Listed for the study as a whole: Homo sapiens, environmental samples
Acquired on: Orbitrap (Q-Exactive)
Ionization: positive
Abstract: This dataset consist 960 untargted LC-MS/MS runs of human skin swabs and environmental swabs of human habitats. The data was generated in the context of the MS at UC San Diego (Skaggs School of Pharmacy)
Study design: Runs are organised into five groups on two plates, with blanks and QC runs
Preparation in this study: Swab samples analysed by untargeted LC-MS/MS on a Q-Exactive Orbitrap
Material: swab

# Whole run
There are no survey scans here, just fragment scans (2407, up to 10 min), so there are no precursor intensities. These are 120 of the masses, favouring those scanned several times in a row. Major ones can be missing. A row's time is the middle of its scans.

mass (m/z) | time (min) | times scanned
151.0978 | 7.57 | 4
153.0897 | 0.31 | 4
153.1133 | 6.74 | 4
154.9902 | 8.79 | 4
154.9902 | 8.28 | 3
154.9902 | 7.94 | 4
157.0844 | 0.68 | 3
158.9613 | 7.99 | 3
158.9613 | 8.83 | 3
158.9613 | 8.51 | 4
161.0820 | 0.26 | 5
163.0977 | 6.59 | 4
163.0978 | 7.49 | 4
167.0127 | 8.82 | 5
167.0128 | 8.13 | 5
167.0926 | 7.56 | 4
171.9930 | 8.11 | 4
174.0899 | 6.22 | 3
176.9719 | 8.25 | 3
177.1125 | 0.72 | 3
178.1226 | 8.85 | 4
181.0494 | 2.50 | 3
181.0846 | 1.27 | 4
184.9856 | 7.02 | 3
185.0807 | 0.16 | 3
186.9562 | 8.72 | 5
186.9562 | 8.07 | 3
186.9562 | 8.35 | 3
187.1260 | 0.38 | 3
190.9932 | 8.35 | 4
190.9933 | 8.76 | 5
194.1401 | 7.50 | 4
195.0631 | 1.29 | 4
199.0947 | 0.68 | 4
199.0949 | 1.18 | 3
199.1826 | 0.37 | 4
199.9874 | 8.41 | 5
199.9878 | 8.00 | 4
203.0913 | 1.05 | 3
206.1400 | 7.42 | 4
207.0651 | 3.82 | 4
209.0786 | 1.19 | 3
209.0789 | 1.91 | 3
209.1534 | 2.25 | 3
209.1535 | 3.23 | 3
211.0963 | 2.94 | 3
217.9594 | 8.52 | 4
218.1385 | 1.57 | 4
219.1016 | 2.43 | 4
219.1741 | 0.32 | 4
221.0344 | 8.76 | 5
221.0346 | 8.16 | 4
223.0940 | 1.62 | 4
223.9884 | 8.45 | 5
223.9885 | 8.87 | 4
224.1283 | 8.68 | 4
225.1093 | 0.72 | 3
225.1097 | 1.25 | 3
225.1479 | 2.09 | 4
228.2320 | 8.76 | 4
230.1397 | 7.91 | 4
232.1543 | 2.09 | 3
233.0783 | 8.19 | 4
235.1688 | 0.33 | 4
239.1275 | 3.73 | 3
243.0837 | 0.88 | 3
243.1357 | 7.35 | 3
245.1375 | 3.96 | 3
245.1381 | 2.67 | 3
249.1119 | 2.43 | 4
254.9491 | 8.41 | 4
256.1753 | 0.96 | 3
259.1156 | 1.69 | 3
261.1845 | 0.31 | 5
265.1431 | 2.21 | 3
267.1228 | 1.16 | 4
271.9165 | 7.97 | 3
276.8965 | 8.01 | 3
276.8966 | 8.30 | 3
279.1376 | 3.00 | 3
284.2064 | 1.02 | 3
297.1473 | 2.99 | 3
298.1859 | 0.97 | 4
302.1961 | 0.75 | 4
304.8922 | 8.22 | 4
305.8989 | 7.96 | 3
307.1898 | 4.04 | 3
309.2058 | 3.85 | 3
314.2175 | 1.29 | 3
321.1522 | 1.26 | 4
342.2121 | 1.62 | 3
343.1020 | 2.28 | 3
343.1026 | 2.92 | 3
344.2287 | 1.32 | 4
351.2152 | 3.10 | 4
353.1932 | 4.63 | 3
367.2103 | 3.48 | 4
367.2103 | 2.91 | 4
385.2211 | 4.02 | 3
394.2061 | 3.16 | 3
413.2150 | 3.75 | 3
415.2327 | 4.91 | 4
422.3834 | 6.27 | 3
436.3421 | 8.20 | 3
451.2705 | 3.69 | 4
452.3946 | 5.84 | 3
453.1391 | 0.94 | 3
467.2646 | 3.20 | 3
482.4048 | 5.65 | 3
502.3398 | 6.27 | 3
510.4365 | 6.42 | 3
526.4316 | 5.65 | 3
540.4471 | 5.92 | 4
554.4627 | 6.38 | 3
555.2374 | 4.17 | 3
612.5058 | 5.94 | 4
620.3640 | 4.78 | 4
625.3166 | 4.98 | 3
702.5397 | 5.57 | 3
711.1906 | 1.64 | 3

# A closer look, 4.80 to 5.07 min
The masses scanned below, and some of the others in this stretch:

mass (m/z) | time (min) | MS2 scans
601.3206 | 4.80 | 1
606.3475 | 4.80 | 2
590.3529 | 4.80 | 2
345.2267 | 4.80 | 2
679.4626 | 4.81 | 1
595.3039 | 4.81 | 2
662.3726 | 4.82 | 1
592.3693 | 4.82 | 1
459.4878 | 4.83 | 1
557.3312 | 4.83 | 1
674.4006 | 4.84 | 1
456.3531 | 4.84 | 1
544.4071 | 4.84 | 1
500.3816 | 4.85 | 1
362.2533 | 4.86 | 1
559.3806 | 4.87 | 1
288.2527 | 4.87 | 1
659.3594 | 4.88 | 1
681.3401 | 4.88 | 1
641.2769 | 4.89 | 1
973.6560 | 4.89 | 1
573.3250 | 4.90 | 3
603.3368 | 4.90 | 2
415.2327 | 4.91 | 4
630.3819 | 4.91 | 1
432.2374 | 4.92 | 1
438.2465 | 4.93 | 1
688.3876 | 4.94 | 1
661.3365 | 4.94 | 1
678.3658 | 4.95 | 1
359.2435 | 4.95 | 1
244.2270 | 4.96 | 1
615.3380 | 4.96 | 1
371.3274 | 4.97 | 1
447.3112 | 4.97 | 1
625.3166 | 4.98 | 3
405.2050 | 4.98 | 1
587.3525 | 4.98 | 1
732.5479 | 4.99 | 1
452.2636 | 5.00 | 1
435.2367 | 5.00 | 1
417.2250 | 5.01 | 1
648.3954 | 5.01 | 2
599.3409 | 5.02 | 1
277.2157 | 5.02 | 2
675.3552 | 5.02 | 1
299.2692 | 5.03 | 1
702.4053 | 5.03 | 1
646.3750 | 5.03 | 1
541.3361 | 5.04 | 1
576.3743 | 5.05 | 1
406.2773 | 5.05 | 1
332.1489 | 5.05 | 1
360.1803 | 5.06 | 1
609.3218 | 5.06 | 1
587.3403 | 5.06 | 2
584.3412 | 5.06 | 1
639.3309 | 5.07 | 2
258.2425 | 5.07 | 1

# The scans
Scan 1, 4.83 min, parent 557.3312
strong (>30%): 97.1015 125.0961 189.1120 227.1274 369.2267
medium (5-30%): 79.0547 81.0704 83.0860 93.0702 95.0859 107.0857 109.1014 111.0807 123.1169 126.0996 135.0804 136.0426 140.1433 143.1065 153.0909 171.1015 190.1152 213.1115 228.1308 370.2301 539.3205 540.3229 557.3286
Level 4: C29H49O10+.
Peaks: 557.3286: C29H49O10+ (precursor); 539.3205: C29H47O9+ loss of H2O; 369.2267: C20H33O6+; 227.1274: C12H19O4+; 213.1115: C11H17O4+; 189.1120: C9H17O4+; 171.1015: C9H15O3+; 153.0909: C9H13O2+; 143.1065: C8H15O2+; 135.0804: C9H11O+; 123.1169: C9H15+; 111.0807: C7H11O+; 109.1014: C8H13+; 107.0857: C8H11+; 97.1015: C7H13+; 95.0859: C7H11+; 93.0702: C7H9+; 83.0860: C6H11+; 81.0704: C6H9+; 79.0547: C6H7+

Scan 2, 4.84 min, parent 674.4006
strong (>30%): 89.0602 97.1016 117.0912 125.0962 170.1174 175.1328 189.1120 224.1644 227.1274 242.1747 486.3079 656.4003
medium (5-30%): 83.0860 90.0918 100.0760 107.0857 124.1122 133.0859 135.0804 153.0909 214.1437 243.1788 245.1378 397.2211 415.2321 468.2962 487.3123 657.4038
By mass alone: 135.0804 C9H11O+, 133.0859 C6H13O3+, 124.1122 C8H14N+, 117.0912 C6H13O2+, 107.0857 C8H11+, 100.0760 C5H10NO+, 97.1016 C7H13+, 90.0918 C4H12NO+, 89.0602 C4H9O2+, 83.0860 C6H11+. Commonly read as 133.0859 (polyethylene glycol unit), 89.0602 (polyethylene glycol unit), though other structures fit. Ranked ion formulas (unconfirmed): C34H61NO10P+ 0.25; C36H56N3O9+ 0.18.

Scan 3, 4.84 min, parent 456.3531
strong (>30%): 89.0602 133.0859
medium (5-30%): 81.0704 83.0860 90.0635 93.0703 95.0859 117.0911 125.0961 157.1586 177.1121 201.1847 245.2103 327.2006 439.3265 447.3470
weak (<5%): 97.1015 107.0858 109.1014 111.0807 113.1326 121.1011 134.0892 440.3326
Likely formula C22H46O8 ([M+NH4]+, ion C22H50NO8+).
Peaks: 439.3265: C22H47O8+ loss of NH3; 327.2006: C14H31O8+; 245.2103: C14H29O3+; 201.1847: C12H25O2+; 177.1121: C8H17O4+; 157.1586: C10H21O+; 133.0859: C6H13O3+; 121.1011: C9H13+; 117.0911: C6H13O2+; 113.1326: C8H17+; 111.0807: C7H11O+; 109.1014: C8H13+; 107.0858: C8H11+; 97.1015: C7H13+; 95.0859: C7H11+; 93.0703: C7H9+; 89.0602: C4H9O2+; 83.0860: C6H11+; 81.0704: C6H9+
Candidates for C22H46O8 [M+NH4]+, with the chance of each: CCCCCCCCOCCOCCOCCOCCOCCOCCOCCO: 50%; CCCCC(CC)COCCOCCOCCOCCOCCOCCOCCO: 7%; other: 43%

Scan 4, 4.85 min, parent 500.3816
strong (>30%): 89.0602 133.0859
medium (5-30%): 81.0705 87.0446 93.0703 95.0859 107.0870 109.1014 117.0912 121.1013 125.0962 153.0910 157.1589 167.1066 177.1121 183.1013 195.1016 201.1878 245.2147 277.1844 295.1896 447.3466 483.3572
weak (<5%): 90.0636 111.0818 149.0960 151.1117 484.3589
Likely formula C24H50O9 ([M+NH4]+, ion C24H54NO9+). Class: Organooxygen compounds.
Peaks: 195.1016: C11H15O3+; 183.1013: C10H15O3+; 177.1121: C8H17O4+; 167.1066: C10H15O2+; 157.1589: C10H21O+; 153.0910: C9H13O2+; 151.1117: C10H15O+; 149.0960: C10H13O+; 133.0859: C6H13O3+; 121.1013: C9H13+; 117.0912: C6H13O2+; 109.1014: C8H13+; 95.0859: C7H11+; 93.0703: C7H9+; 89.0602: C4H9O2+; 87.0446: C4H7O2+; 81.0705: C6H9+
Candidates for C24H50O9 [M+NH4]+, with the chance of each: CCCCCCCCOCCOCCOCCOCCOCCOCCOCCOCCO: 47%; CCCCC(CC)COCCOCCOCCOCCOCCOCCOCCOCCO: 5%; other: 48%

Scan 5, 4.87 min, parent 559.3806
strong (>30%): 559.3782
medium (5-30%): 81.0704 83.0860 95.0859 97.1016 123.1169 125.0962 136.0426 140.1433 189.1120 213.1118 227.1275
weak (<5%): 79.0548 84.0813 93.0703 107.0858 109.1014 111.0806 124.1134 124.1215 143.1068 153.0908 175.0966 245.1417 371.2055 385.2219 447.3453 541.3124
By mass alone: 143.1068 C8H15O2+, 140.1433 C9H18N+, 123.1169 C9H15+, 111.0806 C7H11O+, 109.1014 C8H13+, 107.0858 C8H11+, 97.1016 C7H13+, 95.0859 C7H11+, 93.0703 C7H9+, 84.0813 C5H10N+, 83.0860 C6H11+, 81.0704 C6H9+, 79.0548 C6H7+. Commonly read as 84.0813 (lysine or pipecolate immonium), though other structures fit.

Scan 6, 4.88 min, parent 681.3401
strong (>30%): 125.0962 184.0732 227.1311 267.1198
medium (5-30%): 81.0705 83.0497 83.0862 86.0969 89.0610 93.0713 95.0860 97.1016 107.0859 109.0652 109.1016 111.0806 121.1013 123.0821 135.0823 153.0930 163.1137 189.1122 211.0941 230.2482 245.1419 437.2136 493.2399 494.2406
By mass alone: 121.1013 C9H13+, 111.0806 C7H11O+, 109.1016 C8H13+, 109.0652 C7H9O+, 107.0859 C8H11+, 97.1016 C7H13+, 95.0860 C7H11+, 86.0969 C5H12N+, 83.0862 C6H11+, 83.0497 C5H7O+, 81.0705 C6H9+.

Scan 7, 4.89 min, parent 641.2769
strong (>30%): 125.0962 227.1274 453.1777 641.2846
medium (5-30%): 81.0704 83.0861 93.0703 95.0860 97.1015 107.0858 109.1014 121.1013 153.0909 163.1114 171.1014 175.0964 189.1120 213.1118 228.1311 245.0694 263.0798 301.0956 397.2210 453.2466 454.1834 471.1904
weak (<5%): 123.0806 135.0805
By mass alone: 121.1013 C9H13+, 109.1014 C8H13+, 107.0858 C8H11+, 97.1015 C7H13+, 95.0860 C7H11+, 93.0703 C7H9+, 83.0861 C6H11+, 81.0704 C6H9+.

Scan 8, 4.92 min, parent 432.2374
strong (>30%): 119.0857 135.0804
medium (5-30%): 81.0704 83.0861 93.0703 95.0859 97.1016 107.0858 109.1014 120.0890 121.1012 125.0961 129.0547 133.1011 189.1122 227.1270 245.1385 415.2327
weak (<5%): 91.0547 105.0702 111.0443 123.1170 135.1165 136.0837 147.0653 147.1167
Likely formula C24H30O6 ([M+NH4]+, ion C24H34NO6+).
Peaks: 245.1385: C12H21O5+; 227.1270: C12H19O4+; 189.1122: C9H17O4+; 147.1167: C11H15+; 147.0653: C6H11O4+; 135.1165: C10H15+; 135.0804: C9H11O+; 133.1011: C10H13+; 129.0547: C6H9O3+; 123.1170: C9H15+; 121.1012: C9H13+; 119.0857: C9H11+; 111.0443: C6H7O2+; 109.1014: C8H13+; 107.0858: C8H11+; 105.0702: C8H9+; 97.1016: C7H13+; 95.0859: C7H11+; 93.0703: C7H9+; 91.0547: C7H7+; 83.0861: C6H11+; 81.0704: C6H9+
Candidates for C24H30O6 [M+NH4]+, with the chance of each: Cc1cc(C)cc(C2OC3COC(c4cc(C)cc(C)c4)OC3C(C(O)CO)O2)c1: 7%; Cc1ccc(C2OC3COC(c4ccc(C)cc4C)OC3C(C(O)CO)O2)c(C)c1: 5%; Cc1ccc(C2OCC(C(O)C(O)C3COC(c4ccc(C)c(C)c4)O3)O2)cc1C: 4%; Cc1ccc(C2OCC(C3OC(c4ccc(C)c(C)c4)OC3C(O)CO)O2)cc1C: 3%; Cc1cccc(C2OC3COC(c4cccc(C)c4C)OC3C(C(O)CO)O2)c1C: 3%; other: 78%

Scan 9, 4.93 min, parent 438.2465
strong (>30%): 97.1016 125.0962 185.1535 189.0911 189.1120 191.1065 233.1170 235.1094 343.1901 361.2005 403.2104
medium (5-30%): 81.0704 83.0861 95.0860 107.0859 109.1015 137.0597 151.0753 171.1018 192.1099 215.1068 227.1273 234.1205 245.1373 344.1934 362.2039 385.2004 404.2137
Mass differences fit H2O + NH3 to 403.2104. By mass alone: 171.1018 C9H15O3+, 109.1015 C8H13+, 107.0859 C8H11+, 97.1016 C7H13+, 95.0860 C7H11+, 83.0861 C6H11+, 81.0704 C6H9+.

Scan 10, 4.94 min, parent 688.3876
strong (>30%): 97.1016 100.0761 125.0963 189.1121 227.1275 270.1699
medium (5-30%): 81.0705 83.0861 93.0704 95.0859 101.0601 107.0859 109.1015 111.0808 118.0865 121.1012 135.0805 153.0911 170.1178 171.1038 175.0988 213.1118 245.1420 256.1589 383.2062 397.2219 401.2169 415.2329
By mass alone: 170.1178 C9H16NO2+, 135.0805 C9H11O+, 121.1012 C9H13+, 118.0865 C5H12NO2+, 111.0808 C7H11O+, 109.1015 C8H13+, 107.0859 C8H11+, 101.0601 C5H9O2+, 100.0761 C5H10NO+, 97.1016 C7H13+, 95.0859 C7H11+, 93.0704 C7H9+, 83.0861 C6H11+, 81.0705 C6H9+. Ranked ion formulas (unconfirmed): C34H58NO13+ 0.17.

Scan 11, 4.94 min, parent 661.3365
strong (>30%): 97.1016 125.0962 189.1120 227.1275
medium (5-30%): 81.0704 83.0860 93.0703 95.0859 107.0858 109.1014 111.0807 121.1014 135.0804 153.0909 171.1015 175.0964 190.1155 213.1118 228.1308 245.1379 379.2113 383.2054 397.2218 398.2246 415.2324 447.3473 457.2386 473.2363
Ranked ion formulas (unconfirmed): C39H49O9+ 0.86. The first would be C39H48O9 as [M+H]+. Under C39H49O9+: peaks explained: 457.2386 C30H33O4+, 415.2324 C21H35O8+, 397.2218 C21H33O7+, 383.2054 C20H31O7+, 379.2113 C21H31O6+, 245.1379 C12H21O5+, 227.1275 C12H19O4+, 213.1118 C11H17O4+, 189.1120 C9H17O4+, 175.0964 C8H15O4+, 171.1015 C9H15O3+, 153.0909 C9H13O2+, 135.0804 C9H11O+, 121.1014 C9H13+, 111.0807 C7H11O+, 109.1014 C8H13+, 107.0858 C8H11+, 97.1016 C7H13+, 95.0859 C7H11+, 93.0703 C7H9+, 83.0860 C6H11+, 81.0704 C6H9+.

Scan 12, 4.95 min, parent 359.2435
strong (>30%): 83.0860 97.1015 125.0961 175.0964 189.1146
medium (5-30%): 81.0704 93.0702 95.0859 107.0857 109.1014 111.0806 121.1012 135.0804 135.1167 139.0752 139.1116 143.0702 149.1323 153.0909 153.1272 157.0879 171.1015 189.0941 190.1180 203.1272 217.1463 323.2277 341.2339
Likely formula C19H34O6 ([M+H]+, ion C19H35O6+).
Peaks: 341.2339: C19H33O5+ loss of H2O; 203.1272: C10H19O4+; 175.0964: C8H15O4+; 171.1015: C9H15O3+; 153.1272: C10H17O+; 153.0909: C9H13O2+; 149.1323: C11H17+; 143.0702: C7H11O3+; 139.1116: C9H15O+; 139.0752: C8H11O2+; 135.1167: C10H15+; 135.0804: C9H11O+; 121.1012: C9H13+; 111.0806: C7H11O+; 109.1014: C8H13+; 107.0857: C8H11+; 97.1015: C7H13+; 95.0859: C7H11+; 93.0702: C7H9+; 83.0860: C6H11+; 81.0704: C6H9+

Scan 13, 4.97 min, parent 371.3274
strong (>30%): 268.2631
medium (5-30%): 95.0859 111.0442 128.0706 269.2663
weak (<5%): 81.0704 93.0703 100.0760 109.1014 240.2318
Composition C21H43N2O3+; not identified further.
Peaks: 268.2631: C17H34NO+; 240.2318: C15H30NO+; 128.0706: C6H10NO2+; 111.0442: C6H7O2+; 109.1014: C8H13+; 100.0760: C5H10NO+; 95.0859: C7H11+; 93.0703: C7H9+; 81.0704: C6H9+

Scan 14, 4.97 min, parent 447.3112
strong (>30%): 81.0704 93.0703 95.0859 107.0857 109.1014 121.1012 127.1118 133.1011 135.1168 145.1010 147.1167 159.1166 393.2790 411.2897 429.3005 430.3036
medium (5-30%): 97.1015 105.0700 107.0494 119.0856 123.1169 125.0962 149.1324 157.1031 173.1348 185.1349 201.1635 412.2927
Best ion formula, uncertain: C27H43O5+.
Peaks: 429.3005: C27H41O4+ loss of H2O; 411.2897: C27H39O3+ loss of 2 H2O; 393.2790: C27H37O2+ loss of 3 H2O; 201.1635: C15H21+; 159.1166: C12H15+; 149.1324: C11H17+; 147.1167: C11H15+; 145.1010: C11H13+; 135.1168: C10H15+; 133.1011: C10H13+; 127.1118: C8H15O+; 123.1169: C9H15+; 121.1012: C9H13+; 119.0856: C9H11+; 109.1014: C8H13+; 107.0857: C8H11+; 107.0494: C7H7O+; 105.0700: C8H9+; 97.1015: C7H13+; 95.0859: C7H11+; 93.0703: C7H9+; 81.0704: C6H9+

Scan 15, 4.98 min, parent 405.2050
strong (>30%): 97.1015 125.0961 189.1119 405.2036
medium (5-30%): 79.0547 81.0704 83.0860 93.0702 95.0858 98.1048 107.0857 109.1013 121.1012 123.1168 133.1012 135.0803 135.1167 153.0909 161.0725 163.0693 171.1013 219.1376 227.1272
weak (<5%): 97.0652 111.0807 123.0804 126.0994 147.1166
Ranked ion formulas (unconfirmed): C26H29O4+ 0.71; C18H33N2O6S+ 0.11. Under C26H29O4+: fragments: 227.1272 C12H19O4+, 219.1376 C14H19O2+, 189.1119 C9H17O4+, 171.1013 C9H15O3+, 153.0909 C9H13O2+, 147.1166 C11H15+, 135.1167 C10H15+, 135.0803 C9H11O+, 133.1012 C10H13+, 123.1168 C9H15+, 121.1012 C9H13+, 111.0807 C7H11O+, 109.1013 C8H13+, 107.0857 C8H11+, 97.1015 C7H13+, 97.0652 C6H9O+, 95.0858 C7H11+, 93.0702 C7H9+, 83.0860 C6H11+, 81.0704 C6H9+, 79.0547 C6H7+.

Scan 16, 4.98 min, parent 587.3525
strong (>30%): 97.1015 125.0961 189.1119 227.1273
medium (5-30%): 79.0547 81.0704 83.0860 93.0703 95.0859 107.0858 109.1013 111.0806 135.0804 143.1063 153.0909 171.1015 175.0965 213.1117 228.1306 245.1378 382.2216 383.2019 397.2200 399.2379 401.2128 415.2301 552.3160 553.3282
Mass differences fit H2O + NH3 to 552.3160. By mass alone: 171.1015 C9H15O3+, 135.0804 C9H11O+, 111.0806 C7H11O+, 109.1013 C8H13+, 107.0858 C8H11+, 97.1015 C7H13+, 95.0859 C7H11+, 93.0703 C7H9+, 83.0860 C6H11+, 81.0704 C6H9+, 79.0547 C6H7+. Ranked ion formulas (unconfirmed): C29H51N2O10+ 0.33.

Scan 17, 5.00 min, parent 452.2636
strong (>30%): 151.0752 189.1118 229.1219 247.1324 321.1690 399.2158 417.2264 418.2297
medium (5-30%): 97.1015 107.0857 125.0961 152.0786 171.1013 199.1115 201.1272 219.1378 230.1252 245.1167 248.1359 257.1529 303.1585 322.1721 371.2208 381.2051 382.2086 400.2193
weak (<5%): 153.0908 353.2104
Likely formula C24H34O7 ([M+NH4]+, ion C24H38NO7+).
Peaks: 417.2264: C24H33O6+ loss of H2O + NH3; 399.2158: C24H31O5+ loss of 2 H2O + NH3; 381.2051: C24H29O4+; 371.2208: C23H31O4+; 353.2104: C23H29O3+; 321.1690: C18H25O5+; 303.1585: C18H23O4+; 257.1529: C17H21O2+; 247.1324: C15H19O3+; 245.1167: C15H17O3+; 229.1219: C15H17O2+; 219.1378: C14H19O2+; 201.1272: C14H17O+; 199.1115: C14H15O+; 189.1118: C9H17O4+; 171.1013: C9H15O3+; 153.0908: C9H13O2+; 151.0752: C9H11O2+; 107.0857: C8H11+; 97.1015: C7H13+

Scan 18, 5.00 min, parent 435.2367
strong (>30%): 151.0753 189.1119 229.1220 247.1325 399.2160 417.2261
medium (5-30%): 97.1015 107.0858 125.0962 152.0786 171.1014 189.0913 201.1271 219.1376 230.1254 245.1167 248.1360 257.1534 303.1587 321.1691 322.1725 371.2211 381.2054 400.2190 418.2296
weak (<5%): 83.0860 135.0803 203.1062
Elutes with scan 17, and the two masses fit one molecule, C24H34O7, as [M+NH4]+ there and [M+H]+ here. The ion is then C24H35O7+.
Peaks: 417.2261: C24H33O6+ loss of H2O; 399.2160: C24H31O5+ loss of 2 H2O; 381.2054: C24H29O4+ loss of 3 H2O; 371.2211: C23H31O4+ loss of CH2O2 + H2O; 321.1691: C18H25O5+; 303.1587: C18H23O4+; 257.1534: C17H21O2+; 247.1325: C15H19O3+; 245.1167: C15H17O3+; 229.1220: C15H17O2+; 219.1376: C14H19O2+; 203.1062: C13H15O2+; 201.1271: C14H17O+; 189.1119: C9H17O4+; 189.0913: C12H13O2+; 171.1014: C9H15O3+; 151.0753: C9H11O2+; 135.0803: C9H11O+; 107.0858: C8H11+; 97.1015: C7H13+; 83.0860: C6H11+

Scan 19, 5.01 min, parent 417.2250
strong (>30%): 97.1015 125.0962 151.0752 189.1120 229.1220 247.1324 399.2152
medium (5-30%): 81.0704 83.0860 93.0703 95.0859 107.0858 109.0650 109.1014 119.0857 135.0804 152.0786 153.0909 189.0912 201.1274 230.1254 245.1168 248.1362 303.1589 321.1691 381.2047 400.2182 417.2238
Appears at about the same time as scan 17, and together they fit one molecule, C24H34O7, as [M+NH4]+ there and [M+H-H2O]+ here. From this scan alone: Best ion formula, uncertain: C22H34NaO6+.
Peaks: 417.2238: C22H34NaO6+ (precursor); 399.2152: C22H32NaO5+ loss of H2O; 321.1691: C18H25O5+ loss of C4H9NaO; 303.1589: C18H23O4+; 247.1324: C15H19O3+; 245.1168: C15H17O3+; 229.1220: C15H17O2+; 201.1274: C14H17O+; 189.1120: C9H17O4+; 189.0912: C12H13O2+; 153.0909: C9H13O2+; 151.0752: C9H11O2+; 135.0804: C9H11O+; 119.0857: C9H11+; 109.1014: C8H13+; 109.0650: C7H9O+; 107.0858: C8H11+; 97.1015: C7H13+; 95.0859: C7H11+; 93.0703: C7H9+; 83.0860: C6H11+; 81.0704: C6H9+

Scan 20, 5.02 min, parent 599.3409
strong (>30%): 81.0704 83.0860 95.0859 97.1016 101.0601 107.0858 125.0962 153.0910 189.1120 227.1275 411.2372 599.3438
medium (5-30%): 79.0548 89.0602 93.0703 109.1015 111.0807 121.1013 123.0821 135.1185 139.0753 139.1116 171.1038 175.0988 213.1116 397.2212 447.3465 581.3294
Best ion formula, uncertain: C31H51O11+. This ion alone may not settle the call.
Peaks: 599.3438: C31H51O11+ (precursor); 447.3465: C28H47O4+; 411.2372: C22H35O7+; 397.2212: C21H33O7+; 227.1275: C12H19O4+; 213.1116: C11H17O4+; 189.1120: C9H17O4+; 153.0910: C9H13O2+; 139.1116: C9H15O+; 139.0753: C8H11O2+; 121.1013: C9H13+; 111.0807: C7H11O+; 109.1015: C8H13+; 107.0858: C8H11+; 101.0601: C5H9O2+; 97.1016: C7H13+; 95.0859: C7H11+; 93.0703: C7H9+; 89.0602: C4H9O2+; 83.0860: C6H11+; 81.0704: C6H9+; 79.0548: C6H7+

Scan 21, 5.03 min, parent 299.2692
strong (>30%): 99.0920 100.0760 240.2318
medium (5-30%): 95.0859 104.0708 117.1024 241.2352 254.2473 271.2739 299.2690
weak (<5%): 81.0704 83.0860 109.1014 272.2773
Likely formula C17H34N2O2 ([M+H]+, ion C17H35N2O2+).
Peaks: 299.2690: C17H35N2O2+ (precursor); 271.2739: C16H35N2O+ loss of CO; 254.2473: C16H32NO+ loss of CH3NO; 240.2318: C15H30NO+ loss of C2H5NO; 117.1024: C5H13N2O+; 109.1014: C8H13+; 104.0708: C4H10NO2+; 100.0760: C5H10NO+; 99.0920: C5H11N2+; 95.0859: C7H11+; 83.0860: C6H11+; 81.0704: C6H9+
Candidates for C17H34N2O2 [M+H]+, with the chance of each: CCCCCCCCCCCC(=O)NCCCN(C)C=O (in silico): 8%; CCCCCCCCCCCC(=O)NCCCCNC=O (in silico): 3%; other: 89%

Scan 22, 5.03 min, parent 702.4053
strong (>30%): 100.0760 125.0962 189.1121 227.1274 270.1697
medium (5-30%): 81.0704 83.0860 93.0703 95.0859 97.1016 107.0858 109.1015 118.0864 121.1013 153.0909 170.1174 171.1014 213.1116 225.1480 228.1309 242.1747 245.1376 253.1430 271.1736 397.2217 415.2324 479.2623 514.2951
Ranked ion formulas (unconfirmed): C35H60NO13+ 0.69. Under C35H60NO13+: assigned ions: 479.2623 C26H39O8+, 415.2324 C21H35O8+, 397.2217 C21H33O7+, 270.1697 C14H24NO4+, 253.1430 C14H21O4+, 245.1376 C12H21O5+, 242.1747 C13H24NO3+, 227.1274 C12H19O4+, 225.1480 C13H21O3+, 213.1116 C11H17O4+, 189.1121 C9H17O4+, 171.1014 C9H15O3+, 170.1174 C9H16NO2+, 153.0909 C9H13O2+, 121.1013 C9H13+, 109.1015 C8H13+, 107.0858 C8H11+, 97.1016 C7H13+, 95.0859 C7H11+, 93.0703 C7H9+, 83.0860 C6H11+, 81.0704 C6H9+.

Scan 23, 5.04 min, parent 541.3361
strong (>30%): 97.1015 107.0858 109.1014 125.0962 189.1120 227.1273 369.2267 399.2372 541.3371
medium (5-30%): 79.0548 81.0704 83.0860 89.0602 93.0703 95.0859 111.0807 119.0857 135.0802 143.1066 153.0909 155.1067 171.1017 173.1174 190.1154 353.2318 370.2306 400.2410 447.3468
Precursor ion composition C29H49O9+; no structure assigned.
Peaks: 541.3371: C29H49O9+ (precursor); 399.2372: C21H35O7+; 369.2267: C20H33O6+; 353.2318: C20H33O5+; 227.1273: C12H19O4+; 189.1120: C9H17O4+; 173.1174: C9H17O3+; 171.1017: C9H15O3+; 155.1067: C9H15O2+; 153.0909: C9H13O2+; 143.1066: C8H15O2+; 135.0802: C9H11O+; 119.0857: C9H11+; 111.0807: C7H11O+; 109.1014: C8H13+; 107.0858: C8H11+; 97.1015: C7H13+; 95.0859: C7H11+; 93.0703: C7H9+; 89.0602: C4H9O2+; 83.0860: C6H11+; 81.0704: C6H9+; 79.0548: C6H7+

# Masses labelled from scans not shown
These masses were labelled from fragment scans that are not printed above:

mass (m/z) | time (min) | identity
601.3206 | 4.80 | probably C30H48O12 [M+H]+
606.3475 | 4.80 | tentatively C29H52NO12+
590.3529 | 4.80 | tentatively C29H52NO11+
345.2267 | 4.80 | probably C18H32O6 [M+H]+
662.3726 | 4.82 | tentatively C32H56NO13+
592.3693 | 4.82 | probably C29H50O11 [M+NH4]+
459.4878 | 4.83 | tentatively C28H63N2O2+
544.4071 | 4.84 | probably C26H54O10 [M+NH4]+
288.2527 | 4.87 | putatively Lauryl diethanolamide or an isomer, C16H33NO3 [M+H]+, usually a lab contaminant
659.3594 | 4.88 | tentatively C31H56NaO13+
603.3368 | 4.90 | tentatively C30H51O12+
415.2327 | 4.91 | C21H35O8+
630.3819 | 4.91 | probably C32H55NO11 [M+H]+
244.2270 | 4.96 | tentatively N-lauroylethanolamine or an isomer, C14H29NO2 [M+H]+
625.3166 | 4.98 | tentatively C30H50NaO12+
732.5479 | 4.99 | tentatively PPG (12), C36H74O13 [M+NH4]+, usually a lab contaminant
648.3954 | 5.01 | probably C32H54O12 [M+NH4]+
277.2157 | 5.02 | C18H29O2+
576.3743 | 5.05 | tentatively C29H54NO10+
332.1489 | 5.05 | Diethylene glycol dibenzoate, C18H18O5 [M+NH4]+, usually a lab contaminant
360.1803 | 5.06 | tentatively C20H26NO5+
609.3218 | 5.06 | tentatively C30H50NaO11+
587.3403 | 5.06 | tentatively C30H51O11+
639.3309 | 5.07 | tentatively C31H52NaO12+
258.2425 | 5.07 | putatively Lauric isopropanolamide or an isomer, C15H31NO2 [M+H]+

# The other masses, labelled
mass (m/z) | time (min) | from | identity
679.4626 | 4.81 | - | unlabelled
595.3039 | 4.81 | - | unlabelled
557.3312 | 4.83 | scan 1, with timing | probably [M+H-H2O]+ of the molecule that gives 592.3693 (C29H50O11)
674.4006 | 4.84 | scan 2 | unlabelled
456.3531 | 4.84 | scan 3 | probably C22H46O8 [M+NH4]+
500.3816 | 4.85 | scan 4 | probably C24H50O9 [M+NH4]+
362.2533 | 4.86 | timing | probably [M+NH4]+ of the molecule that gives 345.2267 (C18H32O6)
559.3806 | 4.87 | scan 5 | unlabelled
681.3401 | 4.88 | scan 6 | unlabelled
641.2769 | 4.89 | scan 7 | unlabelled
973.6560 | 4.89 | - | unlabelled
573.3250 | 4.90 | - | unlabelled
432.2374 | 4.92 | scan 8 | probably C24H30O6 [M+NH4]+
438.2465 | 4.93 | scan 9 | unlabelled
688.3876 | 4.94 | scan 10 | unlabelled
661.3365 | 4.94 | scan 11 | unlabelled
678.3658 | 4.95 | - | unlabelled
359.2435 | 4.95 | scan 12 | probably C19H34O6 [M+H]+
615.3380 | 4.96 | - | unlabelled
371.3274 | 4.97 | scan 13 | C21H43N2O3+
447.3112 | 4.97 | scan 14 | tentatively C27H43O5+
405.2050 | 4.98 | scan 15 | unlabelled
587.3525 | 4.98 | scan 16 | unlabelled
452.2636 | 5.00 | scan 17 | probably C24H34O7 [M+NH4]+
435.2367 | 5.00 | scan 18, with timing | probably [M+H]+ of the molecule that gives 452.2636 (C24H34O7)
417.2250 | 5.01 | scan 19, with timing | tentatively C22H34NaO6+, though it may just be [M+H-H2O]+ of the molecule that gives 452.2636 (C24H34O7)
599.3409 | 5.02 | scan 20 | tentatively C31H51O11+
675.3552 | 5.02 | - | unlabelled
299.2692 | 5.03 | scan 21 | probably C17H34N2O2 [M+H]+
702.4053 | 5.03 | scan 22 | unlabelled
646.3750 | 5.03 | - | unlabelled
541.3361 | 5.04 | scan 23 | C29H49O9+
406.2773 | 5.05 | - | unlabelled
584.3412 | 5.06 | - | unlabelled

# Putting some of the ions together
- At 4.80 min, 2 masses probably come from one molecule, C18H32O6: 345.2267 [M+H]+ and 362.2533 [M+NH4]+.
- At 4.82 min, 2 masses probably come from one molecule, C29H50O11: 592.3693 [M+NH4]+ and 557.3312 [M+H-H2O]+.
- At 5.00 min, 2 masses probably come from one molecule, C24H34O7: 452.2636 [M+NH4]+ and 435.2367 [M+H]+.